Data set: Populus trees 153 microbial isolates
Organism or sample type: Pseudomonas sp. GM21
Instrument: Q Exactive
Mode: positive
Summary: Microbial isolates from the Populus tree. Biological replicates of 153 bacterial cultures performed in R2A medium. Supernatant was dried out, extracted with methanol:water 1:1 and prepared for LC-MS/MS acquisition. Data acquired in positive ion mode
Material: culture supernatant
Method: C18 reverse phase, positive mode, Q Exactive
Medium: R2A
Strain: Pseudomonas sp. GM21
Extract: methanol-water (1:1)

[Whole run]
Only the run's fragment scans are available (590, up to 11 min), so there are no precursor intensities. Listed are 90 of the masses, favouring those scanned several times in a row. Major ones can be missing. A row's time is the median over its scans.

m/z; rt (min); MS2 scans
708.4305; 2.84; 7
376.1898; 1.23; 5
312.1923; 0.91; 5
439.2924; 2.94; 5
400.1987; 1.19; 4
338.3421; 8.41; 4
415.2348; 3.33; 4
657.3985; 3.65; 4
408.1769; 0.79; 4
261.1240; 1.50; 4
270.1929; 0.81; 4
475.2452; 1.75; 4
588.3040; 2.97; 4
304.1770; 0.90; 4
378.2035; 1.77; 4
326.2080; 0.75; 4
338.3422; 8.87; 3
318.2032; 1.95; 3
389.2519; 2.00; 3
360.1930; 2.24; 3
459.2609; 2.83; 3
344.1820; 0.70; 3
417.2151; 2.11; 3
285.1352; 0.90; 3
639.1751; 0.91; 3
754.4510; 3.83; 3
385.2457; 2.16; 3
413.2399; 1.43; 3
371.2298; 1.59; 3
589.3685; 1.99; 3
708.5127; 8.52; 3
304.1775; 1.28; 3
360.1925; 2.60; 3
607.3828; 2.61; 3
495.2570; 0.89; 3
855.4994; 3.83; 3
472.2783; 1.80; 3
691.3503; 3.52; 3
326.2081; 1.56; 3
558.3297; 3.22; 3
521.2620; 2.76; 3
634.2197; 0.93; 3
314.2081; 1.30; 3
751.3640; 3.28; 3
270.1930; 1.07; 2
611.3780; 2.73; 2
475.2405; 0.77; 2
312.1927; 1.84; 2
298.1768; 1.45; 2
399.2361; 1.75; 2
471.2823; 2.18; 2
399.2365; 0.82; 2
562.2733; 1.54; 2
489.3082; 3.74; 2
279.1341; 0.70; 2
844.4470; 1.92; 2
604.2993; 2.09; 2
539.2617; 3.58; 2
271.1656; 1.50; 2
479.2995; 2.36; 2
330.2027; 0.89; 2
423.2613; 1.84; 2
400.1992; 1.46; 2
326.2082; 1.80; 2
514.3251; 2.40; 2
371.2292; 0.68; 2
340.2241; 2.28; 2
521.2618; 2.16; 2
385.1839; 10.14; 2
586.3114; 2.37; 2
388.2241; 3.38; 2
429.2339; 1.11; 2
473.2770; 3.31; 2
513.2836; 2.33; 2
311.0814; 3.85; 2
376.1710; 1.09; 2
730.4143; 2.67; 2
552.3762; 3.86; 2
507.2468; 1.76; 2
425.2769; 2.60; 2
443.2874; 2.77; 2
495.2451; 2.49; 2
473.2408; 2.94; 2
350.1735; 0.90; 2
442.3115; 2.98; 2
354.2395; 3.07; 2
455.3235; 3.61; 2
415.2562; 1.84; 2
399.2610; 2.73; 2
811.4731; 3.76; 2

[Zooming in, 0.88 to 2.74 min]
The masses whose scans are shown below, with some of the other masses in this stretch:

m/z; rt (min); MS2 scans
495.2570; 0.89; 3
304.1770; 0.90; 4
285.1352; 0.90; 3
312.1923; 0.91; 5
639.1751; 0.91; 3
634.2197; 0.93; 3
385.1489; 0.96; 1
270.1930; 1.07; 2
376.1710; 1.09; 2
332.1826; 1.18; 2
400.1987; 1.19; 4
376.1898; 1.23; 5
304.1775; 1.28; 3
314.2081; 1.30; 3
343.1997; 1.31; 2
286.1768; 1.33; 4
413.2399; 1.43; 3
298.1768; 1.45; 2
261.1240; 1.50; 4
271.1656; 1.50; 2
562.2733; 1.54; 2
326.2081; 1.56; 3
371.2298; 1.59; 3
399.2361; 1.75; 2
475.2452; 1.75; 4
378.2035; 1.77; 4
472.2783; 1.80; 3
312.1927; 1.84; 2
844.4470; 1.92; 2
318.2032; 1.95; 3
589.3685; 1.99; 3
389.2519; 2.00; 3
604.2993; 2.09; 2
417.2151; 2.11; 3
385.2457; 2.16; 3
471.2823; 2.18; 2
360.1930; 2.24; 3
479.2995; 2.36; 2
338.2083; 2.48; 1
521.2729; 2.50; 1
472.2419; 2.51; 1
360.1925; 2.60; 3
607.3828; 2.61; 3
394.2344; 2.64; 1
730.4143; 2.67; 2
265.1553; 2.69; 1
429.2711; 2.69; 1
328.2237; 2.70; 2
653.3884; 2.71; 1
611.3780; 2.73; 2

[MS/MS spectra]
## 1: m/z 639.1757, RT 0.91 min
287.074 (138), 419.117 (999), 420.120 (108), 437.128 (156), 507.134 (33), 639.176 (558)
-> C23H36NaO19+; most likely C23H36O19 as [M+Na]+. No structure assigned. Confidence 0.83. Class: Organooxygen compounds.
Peaks:
- 287.074 C10H16NaO8+
- 419.117 C15H24NaO12+
- 437.128 C15H26NaO13+
- 639.176 C23H36NaO19+ precursor

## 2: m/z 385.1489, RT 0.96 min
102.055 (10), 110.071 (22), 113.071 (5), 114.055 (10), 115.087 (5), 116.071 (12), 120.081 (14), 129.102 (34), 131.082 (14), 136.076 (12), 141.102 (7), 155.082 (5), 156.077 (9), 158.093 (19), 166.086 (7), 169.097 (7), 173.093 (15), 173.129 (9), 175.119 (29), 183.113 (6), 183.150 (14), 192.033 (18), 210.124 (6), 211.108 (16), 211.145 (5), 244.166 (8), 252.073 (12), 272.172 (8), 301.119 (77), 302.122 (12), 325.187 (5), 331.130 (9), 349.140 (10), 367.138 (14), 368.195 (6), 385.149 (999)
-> Mass differences fit H2O to 367.138. Small ions: 173.129 C8H17N2O2+, 173.093 C7H13N2O3+, 169.097 C8H13N2O2+, 158.093 C6H12N3O2+, 156.077 C6H10N3O2+, 155.082 C7H11N2O2+, 141.102 C7H13N2O+, 136.076 C8H10NO+, 131.082 C5H11N2O2+, 116.071 C5H10NO2+, 115.087 C5H11N2O+, 114.055 C5H8NO2+, 113.071 C5H9N2O+, 110.071 C5H8N3+, 102.055 C4H8NO2+. Commonly read as 136.076 (tyrosine immonium), 110.071 (histidine immonium), though other structures fit.

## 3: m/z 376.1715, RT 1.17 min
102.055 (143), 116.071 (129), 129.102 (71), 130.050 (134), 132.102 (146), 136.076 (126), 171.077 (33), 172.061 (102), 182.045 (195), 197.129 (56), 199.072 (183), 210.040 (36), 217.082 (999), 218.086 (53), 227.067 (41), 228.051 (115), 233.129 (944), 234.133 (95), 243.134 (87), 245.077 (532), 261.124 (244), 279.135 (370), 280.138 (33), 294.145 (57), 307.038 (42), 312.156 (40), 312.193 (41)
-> C15H26N3O8+; most likely C15H25N3O8 as [M+H]+. No structure assigned. Confidence 0.99.
Peaks:
- 102.055 C4H8NO2+
- 116.071 C5H10NO2+
- 130.050 C5H8NO3+
- 132.102 C6H14NO2+
- 136.076 C8H10NO+
- 172.061 C7H10NO4+
- 182.045 C8H8NO4+
- 197.129 C10H17N2O2+
- 199.072 C8H11N2O4+
- 217.082 C8H13N2O5+
- 227.067 C9H11N2O5+
- 228.051 C9H10NO6+
- 233.129 C13H17N2O2+
- 243.134 C11H19N2O4+
- 245.077 C9H13N2O6+
- 261.124 C14H17N2O3+
- 279.135 C14H19N2O4+
- 294.145 C14H20N3O4+
- 312.156 C14H22N3O5+ (CH2O2 + H2O lost)

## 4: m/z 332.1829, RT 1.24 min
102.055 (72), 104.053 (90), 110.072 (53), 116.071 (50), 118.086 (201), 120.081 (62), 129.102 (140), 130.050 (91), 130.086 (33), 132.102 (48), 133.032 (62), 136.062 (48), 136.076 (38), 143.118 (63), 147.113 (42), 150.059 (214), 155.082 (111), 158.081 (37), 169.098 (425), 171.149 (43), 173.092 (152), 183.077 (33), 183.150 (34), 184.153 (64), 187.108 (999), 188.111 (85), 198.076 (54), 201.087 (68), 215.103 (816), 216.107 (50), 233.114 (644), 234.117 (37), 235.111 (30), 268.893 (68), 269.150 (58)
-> C14H26N3O6+; most likely C14H25N3O6 as [M+H]+. No structure assigned. Confidence 0.97.
Peaks:
- 102.055 C4H8NO2+
- 110.072 C5H8N3+
- 116.071 C5H10NO2+
- 118.086 C5H12NO2+
- 130.050 C5H8NO3+
- 132.102 C6H14NO2+
- 143.118 C7H15N2O+
- 147.113 C6H15N2O2+
- 155.082 C7H11N2O2+
- 169.098 C8H13N2O2+
- 171.149 C9H19N2O+
- 173.092 C7H13N2O3+
- 187.108 C8H15N2O3+
- 198.076 C9H12NO4+
- 201.087 C8H13N2O4+
- 215.103 C9H15N2O4+
- 233.114 C9H17N2O5+ (C5H9NO lost)
- 269.150 C13H21N2O4+ (CH5NO2 lost)

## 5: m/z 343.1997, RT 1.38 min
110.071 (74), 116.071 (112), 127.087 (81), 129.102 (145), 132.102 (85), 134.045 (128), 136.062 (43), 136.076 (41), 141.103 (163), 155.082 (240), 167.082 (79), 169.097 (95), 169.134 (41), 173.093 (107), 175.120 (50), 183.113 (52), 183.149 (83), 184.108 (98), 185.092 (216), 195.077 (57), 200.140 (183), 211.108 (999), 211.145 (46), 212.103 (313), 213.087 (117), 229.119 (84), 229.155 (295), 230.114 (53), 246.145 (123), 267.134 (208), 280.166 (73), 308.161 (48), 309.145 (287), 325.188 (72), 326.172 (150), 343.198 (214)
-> C15H27N4O5+; most likely C15H26N4O5 as [M+H]+. No structure assigned. Confidence 0.94.
Peaks:
- 110.071 C5H8N3+
- 116.071 C5H10NO2+
- 127.087 C6H11N2O+
- 132.102 C6H14NO2+
- 134.045 C4H8NO4+
- 136.076 C8H10NO+
- 141.103 C7H13N2O+
- 155.082 C7H11N2O2+
- 167.082 C8H11N2O2+
- 169.097 C8H13N2O2+
- 169.134 C9H17N2O+
- 173.093 C7H13N2O3+
- 175.120 C6H15N4O2+
- 183.113 C9H15N2O2+
- 183.149 C10H19N2O+
- 184.108 C8H14N3O2+
- 185.092 C8H13N2O3+
- 195.077 C9H11N2O3+
- 200.140 C9H18N3O2+
- 211.108 C10H15N2O3+
- 211.145 C11H19N2O2+
- 212.103 C9H14N3O3+
- 213.087 C9H13N2O4+
- 229.119 C10H17N2O4+
- 229.155 C11H21N2O3+
- 230.114 C9H16N3O4+
- 246.145 C10H20N3O4+ (C5H7NO lost)
- 267.134 C13H19N2O4+ (C2H8N2O lost)
- 280.166 C14H22N3O3+ (CH5NO2 lost)
- 308.161 C15H22N3O4+ (H2O + NH3 lost)
- 325.188 C15H25N4O4+ (H2O lost)
- 326.172 C15H24N3O5+ (NH3 lost)
- 343.198 C15H27N4O5+ precursor

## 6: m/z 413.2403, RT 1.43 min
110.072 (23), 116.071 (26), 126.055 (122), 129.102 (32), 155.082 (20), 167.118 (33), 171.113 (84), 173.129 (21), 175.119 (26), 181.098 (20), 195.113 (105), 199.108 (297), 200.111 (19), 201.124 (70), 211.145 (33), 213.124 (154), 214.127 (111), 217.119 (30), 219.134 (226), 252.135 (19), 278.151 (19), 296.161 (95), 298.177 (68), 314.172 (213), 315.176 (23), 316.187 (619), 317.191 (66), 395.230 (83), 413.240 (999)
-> C19H33N4O6+; most likely C19H32N4O6 as [M+H]+. No structure assigned. Confidence 1.00. Class: Polypeptides.
Candidates for C19H32N4O6 [M+H]+, with the chance of each:
- CC(C)C(NC(=O)C(NC(=O)C1CCCN1C(=O)C1CCCN1)C(C)O)C(=O)O (in silico): 0.20
- something else: 0.80
Peaks:
- 116.071 C5H10NO2+
- 126.055 C6H8NO2+
- 167.118 C9H15N2O+
- 171.113 C8H15N2O2+
- 175.119 C6H15N4O2+
- 195.113 C10H15N2O2+
- 199.108 C9H15N2O3+
- 201.124 C9H17N2O3+
- 211.145 C11H19N2O2+
- 213.124 C10H17N2O3+
- 217.119 C9H17N2O4+
- 219.134 C9H19N2O4+
- 296.161 C14H22N3O4+
- 298.177 C14H24N3O4+
- 314.172 C14H24N3O5+ (C5H9NO lost)
- 316.187 C14H26N3O5+ (C5H7NO lost)
- 395.230 C19H31N4O5+ (H2O lost)
- 413.240 C19H33N4O6+ precursor

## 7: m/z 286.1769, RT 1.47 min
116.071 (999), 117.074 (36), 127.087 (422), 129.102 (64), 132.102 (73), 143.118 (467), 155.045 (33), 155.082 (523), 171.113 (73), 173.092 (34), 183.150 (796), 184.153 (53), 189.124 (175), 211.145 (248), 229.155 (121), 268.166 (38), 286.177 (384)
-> C13H24N3O4+; most likely C13H23N3O4 as [M+H]+. No structure assigned. Confidence 0.90. Class: Polypeptides.
Candidates for C13H23N3O4 [M+H]+, with the chance of each:
- Gly-Pro-Ile, CCC(C)C(NC(=O)C1CCCN1C(=O)CN)C(=O)O: 0.20
- Gly-Pro-Leu, CC(C)CC(NC(=O)C1CCCN1C(=O)CN)C(=O)O: 0.17
- something else: 0.63
Peaks:
- 116.071 C5H10NO2+
- 127.087 C6H11N2O+
- 132.102 C6H14NO2+
- 143.118 C7H15N2O+
- 155.082 C7H11N2O2+
- 171.113 C8H15N2O2+
- 183.150 C10H19N2O+
- 189.124 C8H17N2O3+ (C5H7NO lost)
- 211.145 C11H19N2O2+ (C2H5NO2 lost)
- 229.155 C11H21N2O3+ (C2H3NO lost)
- 286.177 C13H24N3O4+ precursor

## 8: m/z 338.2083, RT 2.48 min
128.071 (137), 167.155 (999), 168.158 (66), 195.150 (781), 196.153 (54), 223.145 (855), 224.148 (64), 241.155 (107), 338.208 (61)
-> C17H28N3O4+; most likely C17H27N3O4 as [M+H]+. No structure assigned. Confidence 0.89. Class: Carboxylic acids and derivatives.
Peaks:
- 128.071 C6H10NO2+
- 167.155 C10H19N2+
- 195.150 C11H19N2O+
- 223.145 C12H19N2O2+
- 241.155 C12H21N2O3+ (C5H7NO lost)
- 338.208 C17H28N3O4+ precursor

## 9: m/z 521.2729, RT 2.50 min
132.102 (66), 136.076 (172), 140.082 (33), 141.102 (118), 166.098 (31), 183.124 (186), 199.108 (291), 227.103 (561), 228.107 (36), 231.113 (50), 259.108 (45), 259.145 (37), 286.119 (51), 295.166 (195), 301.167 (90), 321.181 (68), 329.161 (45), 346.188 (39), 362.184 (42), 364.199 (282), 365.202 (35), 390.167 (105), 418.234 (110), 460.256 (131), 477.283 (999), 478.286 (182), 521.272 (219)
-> Tentative composition C24H37N6O7+. Confidence 0.60.
Peaks:
- 132.102 C6H14NO2+
- 136.076 C8H10NO+
- 141.102 C7H13N2O+
- 183.124 C8H15N4O+
- 199.108 C9H15N2O3+
- 227.103 C10H15N2O4+
- 231.113 C13H15N2O2+
- 259.108 C14H15N2O3+
- 286.119 C15H16N3O3+
- 301.167 C16H21N4O2+
- 321.181 C17H25N2O4+
- 329.161 C17H21N4O3+
- 362.184 C17H24N5O4+
- 364.199 C17H26N5O4+
- 390.167 C19H24N3O6+
- 418.234 C22H32N3O5+
- 460.256 C23H34N5O5+ (CH3NO2 lost)
- 477.283 C23H37N6O5+ (CO2 lost)
- 521.272 C24H37N6O7+ precursor

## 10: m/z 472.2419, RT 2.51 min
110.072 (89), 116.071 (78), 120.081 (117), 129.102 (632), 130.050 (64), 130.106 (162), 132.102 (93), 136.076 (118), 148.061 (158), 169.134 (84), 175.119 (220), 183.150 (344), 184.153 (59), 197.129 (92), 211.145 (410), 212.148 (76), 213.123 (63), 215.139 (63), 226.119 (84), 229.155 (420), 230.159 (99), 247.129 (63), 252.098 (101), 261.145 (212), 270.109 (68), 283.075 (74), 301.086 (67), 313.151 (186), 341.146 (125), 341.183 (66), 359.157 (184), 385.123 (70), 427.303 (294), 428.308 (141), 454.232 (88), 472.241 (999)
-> Tentative composition C20H34N5O8+. This scan alone may not settle the call. Confidence 0.74.
Peaks:
- 110.072 C5H8N3+
- 116.071 C5H10NO2+
- 130.050 C5H8NO3+
- 132.102 C6H14NO2+
- 136.076 C8H10NO+
- 148.061 C5H10NO4+
- 169.134 C9H17N2O+
- 175.119 C6H15N4O2+
- 183.150 C10H19N2O+
- 197.129 C10H17N2O2+
- 211.145 C11H19N2O2+
- 213.123 C10H17N2O3+
- 215.139 C10H19N2O3+
- 226.119 C10H16N3O3+
- 229.155 C11H21N2O3+
- 247.129 C10H19N2O5+
- 252.098 C11H14N3O4+
- 261.145 C11H21N2O5+
- 270.109 C11H16N3O5+
- 313.151 C13H21N4O5+
- 341.146 C14H21N4O6+
- 341.183 C15H25N4O5+
- 359.157 C14H23N4O7+
- 454.232 C20H32N5O7+ (H2O lost)
- 472.241 C20H34N5O8+ precursor

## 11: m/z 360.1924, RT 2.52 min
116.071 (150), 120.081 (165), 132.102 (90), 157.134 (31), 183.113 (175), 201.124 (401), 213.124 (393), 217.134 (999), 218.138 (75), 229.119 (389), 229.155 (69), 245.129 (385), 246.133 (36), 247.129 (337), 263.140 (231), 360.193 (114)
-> [M+H]+ of C19H25N3O4; probably Phe-Pro-Pro, NC(Cc1ccccc1)C(=O)N1CCCC1C(=O)N1CCCC1C(=O)O or a near isomer. Confidence 0.74. Class: Polypeptides.
Peaks:
- 116.071 C5H10NO2+
- 132.102 C6H14NO2+
- 183.113 C9H15N2O2+
- 201.124 C9H17N2O3+
- 213.124 C10H17N2O3+
- 217.134 C13H17N2O+
- 229.119 C10H17N2O4+
- 229.155 C11H21N2O3+
- 245.129 C14H17N2O2+
- 263.140 C14H19N2O3+ (C5H7NO lost)
- 360.193 C19H26N3O4+ precursor

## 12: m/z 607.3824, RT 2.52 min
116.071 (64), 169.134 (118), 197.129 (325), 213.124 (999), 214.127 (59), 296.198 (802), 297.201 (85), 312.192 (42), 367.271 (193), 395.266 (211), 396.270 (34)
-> Tentatively CC(C)C(NC(=O)C1CCCN1)C(=O)NC(C(=O)NC(C(=O)N1CCCC1C(=O)N1CCCC1C(=O)O)C(C)C)C(C)C or a related isomer (C30H50N6O7, [M+H]+). Confidence 0.65. Class: Polypeptides.
Peaks:
- 116.071 C5H10NO2+
- 169.134 C9H17N2O+
- 197.129 C10H17N2O2+
- 213.124 C10H17N2O3+
- 296.198 C15H26N3O3+
- 312.192 C15H26N3O4+
- 367.271 C19H35N4O3+
- 395.266 C20H35N4O4+

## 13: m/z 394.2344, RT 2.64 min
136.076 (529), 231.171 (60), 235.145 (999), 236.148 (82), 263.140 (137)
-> C20H32N3O5+; most likely C20H31N3O5 as [M+H]+. No structure assigned. Confidence 0.99.
Candidates for C20H31N3O5 [M+H]+, with the chance of each:
- Tyr-Val-Leu, CC(C)CC(NC(=O)C(NC(=O)C(N)Cc1ccc(O)cc1)C(C)C)C(=O)O: 0.11
- Tyr-Val-Ile, CCC(C)C(NC(=O)C(NC(=O)C(N)Cc1ccc(O)cc1)C(C)C)C(=O)O: 0.07
- something else: 0.82
Peaks:
- 136.076 C8H10NO+
- 231.171 C11H23N2O3+
- 235.145 C13H19N2O2+
- 263.140 C14H19N2O3+

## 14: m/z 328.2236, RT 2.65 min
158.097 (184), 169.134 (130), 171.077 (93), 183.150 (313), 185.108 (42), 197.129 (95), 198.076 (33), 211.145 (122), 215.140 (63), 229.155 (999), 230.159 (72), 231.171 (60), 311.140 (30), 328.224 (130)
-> C16H30N3O4+; most likely C16H29N3O4 as [M+H]+. No structure assigned. Confidence 1.00. Class: Carboxylic acids and derivatives.
Candidates for C16H29N3O4 [M+H]+, with the chance of each:
- Diprotin B, CC(C)CC(NC(=O)C1CCCN1C(=O)C(N)C(C)C)C(=O)O: 0.19
- CCC(C)C(NC(=O)C1CCCN1C(=O)C(N)C(C)C)C(=O)O: 0.09
- something else: 0.72
Peaks:
- 158.097 C11H12N+
- 169.134 C9H17N2O+
- 171.077 C7H11N2O3+
- 183.150 C10H19N2O+
- 197.129 C10H17N2O2+
- 211.145 C11H19N2O2+
- 215.140 C10H19N2O3+
- 229.155 C11H21N2O3+ (C5H9NO lost)
- 231.171 C11H23N2O3+ (C5H7NO lost)
- 328.224 C16H30N3O4+ precursor

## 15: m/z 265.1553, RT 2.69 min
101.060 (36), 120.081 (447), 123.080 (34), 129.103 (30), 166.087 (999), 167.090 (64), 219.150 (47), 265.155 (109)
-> Tentatively 2-(5-aminopentanoylamino)-3-phenylpropanoic acid, NCCCCC(=O)NC(Cc1ccccc1)C(=O)O or a related isomer (C14H20N2O3, [M+H]+). Confidence 0.51. Class: Carboxylic acids and derivatives.
Candidates for C14H20N2O3 [M+H]+, with the chance of each:
- 2-(5-aminopentanoylamino)-3-phenylpropanoic acid, NCCCCC(=O)NC(Cc1ccccc1)C(=O)O: 0.12
- 2-(4-aminopentanoylamino)-3-phenylpropanoic acid, CC(N)CCC(=O)NC(Cc1ccccc1)C(=O)O: 0.11
- 2-[(4-amino-2-methylbutanoyl)amino]-3-phenylpropanoic acid, CC(CCN)C(=O)NC(Cc1ccccc1)C(=O)O: 0.04
- something else: 0.73
Peaks:
- 166.087 C9H12NO2+ (C5H9NO lost)
- 219.150 C13H19N2O+ (CH2O2 lost)
- 265.155 C14H21N2O3+ precursor

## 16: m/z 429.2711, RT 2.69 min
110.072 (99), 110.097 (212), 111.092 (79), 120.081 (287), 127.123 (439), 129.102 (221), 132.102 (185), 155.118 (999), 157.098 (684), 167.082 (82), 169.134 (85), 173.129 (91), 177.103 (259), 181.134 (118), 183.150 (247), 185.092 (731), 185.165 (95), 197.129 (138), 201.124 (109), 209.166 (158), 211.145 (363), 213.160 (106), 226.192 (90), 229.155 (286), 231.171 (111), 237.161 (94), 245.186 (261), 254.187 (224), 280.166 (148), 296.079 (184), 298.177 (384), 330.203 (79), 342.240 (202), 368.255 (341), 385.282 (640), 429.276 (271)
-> C20H37N4O6+; most likely C20H36N4O6 as [M+H]+. No structure assigned. Confidence 0.88.
Peaks:
- 110.072 C5H8N3+
- 110.097 C7H12N+
- 111.092 C6H11N2+
- 127.123 C7H15N2+
- 132.102 C6H14NO2+
- 155.118 C8H15N2O+
- 157.098 C7H13N2O2+
- 167.082 C8H11N2O2+
- 169.134 C9H17N2O+
- 173.129 C8H17N2O2+
- 177.103 C10H13N2O+
- 181.134 C10H17N2O+
- 183.150 C10H19N2O+
- 185.092 C8H13N2O3+
- 185.165 C10H21N2O+
- 197.129 C10H17N2O2+
- 201.124 C9H17N2O3+
- 209.166 C12H21N2O+
- 211.145 C11H19N2O2+
- 213.160 C11H21N2O2+
- 226.192 C12H24N3O+
- 229.155 C11H21N2O3+
- 231.171 C11H23N2O3+
- 237.161 C13H21N2O2+
- 245.186 C12H25N2O3+
- 254.187 C13H24N3O2+
- 280.166 C14H22N3O3+
- 298.177 C14H24N3O4+
- 330.203 C15H28N3O5+ (C5H9NO lost)
- 342.240 C17H32N3O4+ (C3H5NO2 lost)
- 368.255 C19H34N3O4+ (CH3NO2 lost)
- 385.282 C19H37N4O4+ (CO2 lost)
- 429.276 C20H37N4O6+ precursor

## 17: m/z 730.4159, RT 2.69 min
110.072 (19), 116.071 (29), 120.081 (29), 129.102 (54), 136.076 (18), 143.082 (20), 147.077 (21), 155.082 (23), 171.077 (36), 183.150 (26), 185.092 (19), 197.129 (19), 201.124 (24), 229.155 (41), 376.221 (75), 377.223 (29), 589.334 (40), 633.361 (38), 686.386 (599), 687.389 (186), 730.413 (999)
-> Small ions: 171.077 C7H11N2O3+.

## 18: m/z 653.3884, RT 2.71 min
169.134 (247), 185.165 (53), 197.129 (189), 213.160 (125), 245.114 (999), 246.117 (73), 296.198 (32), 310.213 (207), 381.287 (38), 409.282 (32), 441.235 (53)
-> Tentatively CC(C)CC(NC(=O)C(N)C(C)C)C(=O)N1CCCC1C(=O)NC(C(=O)N1CCCC1C(=O)NC(CCC(=O)O)C(=O)O)C(C)C or a related isomer (C31H52N6O9, [M+H]+). Confidence 0.57.
Peaks:
- 169.134 C9H17N2O+
- 185.165 C10H21N2O+
- 197.129 C10H17N2O2+
- 213.160 C11H21N2O2+
- 310.213 C16H28N3O3+
- 441.235 C20H33N4O7+

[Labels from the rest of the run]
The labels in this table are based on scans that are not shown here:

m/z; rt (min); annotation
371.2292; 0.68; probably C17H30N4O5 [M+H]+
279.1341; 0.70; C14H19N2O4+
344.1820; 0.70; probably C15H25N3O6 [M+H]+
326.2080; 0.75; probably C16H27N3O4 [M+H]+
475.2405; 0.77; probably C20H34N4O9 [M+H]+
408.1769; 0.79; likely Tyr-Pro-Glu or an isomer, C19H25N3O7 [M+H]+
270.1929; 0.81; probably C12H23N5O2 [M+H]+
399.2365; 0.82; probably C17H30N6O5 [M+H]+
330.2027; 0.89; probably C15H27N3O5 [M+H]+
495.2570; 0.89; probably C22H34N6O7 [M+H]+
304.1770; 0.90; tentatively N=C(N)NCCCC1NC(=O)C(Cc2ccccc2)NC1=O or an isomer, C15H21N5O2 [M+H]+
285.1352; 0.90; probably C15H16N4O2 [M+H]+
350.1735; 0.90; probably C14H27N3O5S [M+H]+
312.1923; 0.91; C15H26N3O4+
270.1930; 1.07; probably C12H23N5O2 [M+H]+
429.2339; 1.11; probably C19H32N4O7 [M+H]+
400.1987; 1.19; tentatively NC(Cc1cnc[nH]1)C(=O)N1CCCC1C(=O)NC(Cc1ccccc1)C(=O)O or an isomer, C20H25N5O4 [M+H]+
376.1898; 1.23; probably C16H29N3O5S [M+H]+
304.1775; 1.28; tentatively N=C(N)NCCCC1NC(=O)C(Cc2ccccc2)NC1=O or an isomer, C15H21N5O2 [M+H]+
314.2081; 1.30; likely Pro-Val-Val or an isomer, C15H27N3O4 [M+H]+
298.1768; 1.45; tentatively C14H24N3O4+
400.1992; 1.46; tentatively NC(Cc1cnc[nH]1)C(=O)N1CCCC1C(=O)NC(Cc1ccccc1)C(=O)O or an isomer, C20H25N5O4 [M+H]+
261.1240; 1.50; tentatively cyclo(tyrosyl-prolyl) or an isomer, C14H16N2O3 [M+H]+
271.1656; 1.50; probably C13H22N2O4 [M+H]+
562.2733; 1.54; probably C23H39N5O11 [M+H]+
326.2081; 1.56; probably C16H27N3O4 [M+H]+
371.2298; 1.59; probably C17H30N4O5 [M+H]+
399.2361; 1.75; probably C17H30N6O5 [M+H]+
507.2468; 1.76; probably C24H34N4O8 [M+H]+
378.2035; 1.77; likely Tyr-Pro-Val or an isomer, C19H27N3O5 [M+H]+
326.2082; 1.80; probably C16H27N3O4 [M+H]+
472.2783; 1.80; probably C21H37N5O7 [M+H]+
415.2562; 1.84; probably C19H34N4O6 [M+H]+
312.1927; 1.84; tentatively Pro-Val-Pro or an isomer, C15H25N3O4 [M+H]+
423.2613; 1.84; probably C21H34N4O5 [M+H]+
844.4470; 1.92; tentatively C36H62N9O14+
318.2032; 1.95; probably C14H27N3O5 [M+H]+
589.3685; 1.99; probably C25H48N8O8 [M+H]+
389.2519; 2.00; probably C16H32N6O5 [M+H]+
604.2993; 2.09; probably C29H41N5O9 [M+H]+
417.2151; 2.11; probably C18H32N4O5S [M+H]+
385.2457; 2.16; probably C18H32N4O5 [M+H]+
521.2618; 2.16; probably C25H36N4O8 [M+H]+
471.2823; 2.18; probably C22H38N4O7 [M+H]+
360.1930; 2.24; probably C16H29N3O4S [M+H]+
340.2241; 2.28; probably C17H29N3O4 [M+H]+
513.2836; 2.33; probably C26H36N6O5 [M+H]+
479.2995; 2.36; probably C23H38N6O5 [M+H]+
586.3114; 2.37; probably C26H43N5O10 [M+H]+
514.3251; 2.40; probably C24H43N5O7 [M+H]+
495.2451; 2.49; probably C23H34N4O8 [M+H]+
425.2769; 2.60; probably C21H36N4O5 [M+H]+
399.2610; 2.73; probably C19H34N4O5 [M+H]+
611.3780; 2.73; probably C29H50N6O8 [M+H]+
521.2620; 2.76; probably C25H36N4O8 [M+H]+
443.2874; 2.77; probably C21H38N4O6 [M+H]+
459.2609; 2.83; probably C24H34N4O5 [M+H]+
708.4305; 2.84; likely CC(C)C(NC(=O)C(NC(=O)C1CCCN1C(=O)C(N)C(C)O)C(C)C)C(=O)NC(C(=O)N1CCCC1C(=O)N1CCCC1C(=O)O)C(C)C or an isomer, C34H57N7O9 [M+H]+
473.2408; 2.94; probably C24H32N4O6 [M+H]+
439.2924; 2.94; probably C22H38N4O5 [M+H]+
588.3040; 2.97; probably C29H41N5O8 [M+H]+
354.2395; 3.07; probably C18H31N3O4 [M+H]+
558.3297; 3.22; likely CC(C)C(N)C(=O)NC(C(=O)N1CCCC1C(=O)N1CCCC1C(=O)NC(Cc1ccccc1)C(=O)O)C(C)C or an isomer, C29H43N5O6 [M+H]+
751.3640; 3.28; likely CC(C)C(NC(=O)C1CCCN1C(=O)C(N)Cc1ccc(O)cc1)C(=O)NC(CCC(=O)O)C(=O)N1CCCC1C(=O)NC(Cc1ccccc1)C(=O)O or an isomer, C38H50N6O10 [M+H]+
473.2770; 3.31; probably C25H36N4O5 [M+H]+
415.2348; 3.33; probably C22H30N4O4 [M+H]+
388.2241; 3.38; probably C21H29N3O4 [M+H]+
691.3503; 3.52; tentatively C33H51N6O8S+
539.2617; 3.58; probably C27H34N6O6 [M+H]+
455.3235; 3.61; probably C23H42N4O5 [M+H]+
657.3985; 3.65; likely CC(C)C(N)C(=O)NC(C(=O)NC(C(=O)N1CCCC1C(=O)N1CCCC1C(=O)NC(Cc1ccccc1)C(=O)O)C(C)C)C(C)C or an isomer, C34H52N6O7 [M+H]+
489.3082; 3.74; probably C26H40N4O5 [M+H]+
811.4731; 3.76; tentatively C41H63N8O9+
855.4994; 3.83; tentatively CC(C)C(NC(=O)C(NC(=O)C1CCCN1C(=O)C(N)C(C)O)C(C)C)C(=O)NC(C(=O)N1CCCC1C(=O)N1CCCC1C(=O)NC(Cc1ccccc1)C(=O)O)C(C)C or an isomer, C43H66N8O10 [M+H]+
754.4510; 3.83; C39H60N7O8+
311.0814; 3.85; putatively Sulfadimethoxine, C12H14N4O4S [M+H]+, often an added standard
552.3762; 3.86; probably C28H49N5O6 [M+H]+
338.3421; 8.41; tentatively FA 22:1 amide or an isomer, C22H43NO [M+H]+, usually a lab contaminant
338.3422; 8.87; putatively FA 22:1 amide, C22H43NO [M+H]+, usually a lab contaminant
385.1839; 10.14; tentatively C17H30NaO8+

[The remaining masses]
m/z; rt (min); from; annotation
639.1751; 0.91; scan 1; probably C23H36O19 [M+Na]+
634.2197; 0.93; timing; probably [M+NH4]+ of the molecule that gives 639.1751 (C23H36O19)
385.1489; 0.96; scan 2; unknown
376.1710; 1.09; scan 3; probably C15H25N3O8 [M+H]+
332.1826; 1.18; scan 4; probably C14H25N3O6 [M+H]+
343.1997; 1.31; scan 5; probably C15H26N4O5 [M+H]+
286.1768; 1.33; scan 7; probably C13H23N3O4 [M+H]+
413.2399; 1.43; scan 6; probably C19H32N4O6 [M+H]+
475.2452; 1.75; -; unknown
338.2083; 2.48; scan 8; probably C17H27N3O4 [M+H]+
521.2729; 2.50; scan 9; tentatively C24H37N6O7+
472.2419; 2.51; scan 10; tentatively C20H34N5O8+
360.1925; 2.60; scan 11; likely Phe-Pro-Pro or an isomer, C19H25N3O4 [M+H]+
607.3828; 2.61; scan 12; tentatively CC(C)C(NC(=O)C1CCCN1)C(=O)NC(C(=O)NC(C(=O)N1CCCC1C(=O)N1CCCC1C(=O)O)C(C)C)C(C)C or an isomer, C30H50N6O7 [M+H]+
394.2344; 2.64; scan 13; probably C20H31N3O5 [M+H]+
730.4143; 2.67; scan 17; unknown
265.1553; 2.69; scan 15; tentatively 2-(5-aminopentanoylamino)-3-phenylpropanoic acid or an isomer, C14H20N2O3 [M+H]+
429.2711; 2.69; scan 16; probably C20H36N4O6 [M+H]+
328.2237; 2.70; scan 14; probably C16H29N3O4 [M+H]+
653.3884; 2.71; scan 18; tentatively CC(C)CC(NC(=O)C(N)C(C)C)C(=O)N1CCCC1C(=O)NC(C(=O)N1CCCC1C(=O)NC(CCC(=O)O)C(=O)O)C(C)C or an isomer, C31H52N6O9 [M+H]+
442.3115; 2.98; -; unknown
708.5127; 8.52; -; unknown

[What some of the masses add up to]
- At 0.91 min, 2 masses probably come from one molecule, C23H36O19: 639.1751 [M+Na]+ and 634.2197 [M+NH4]+.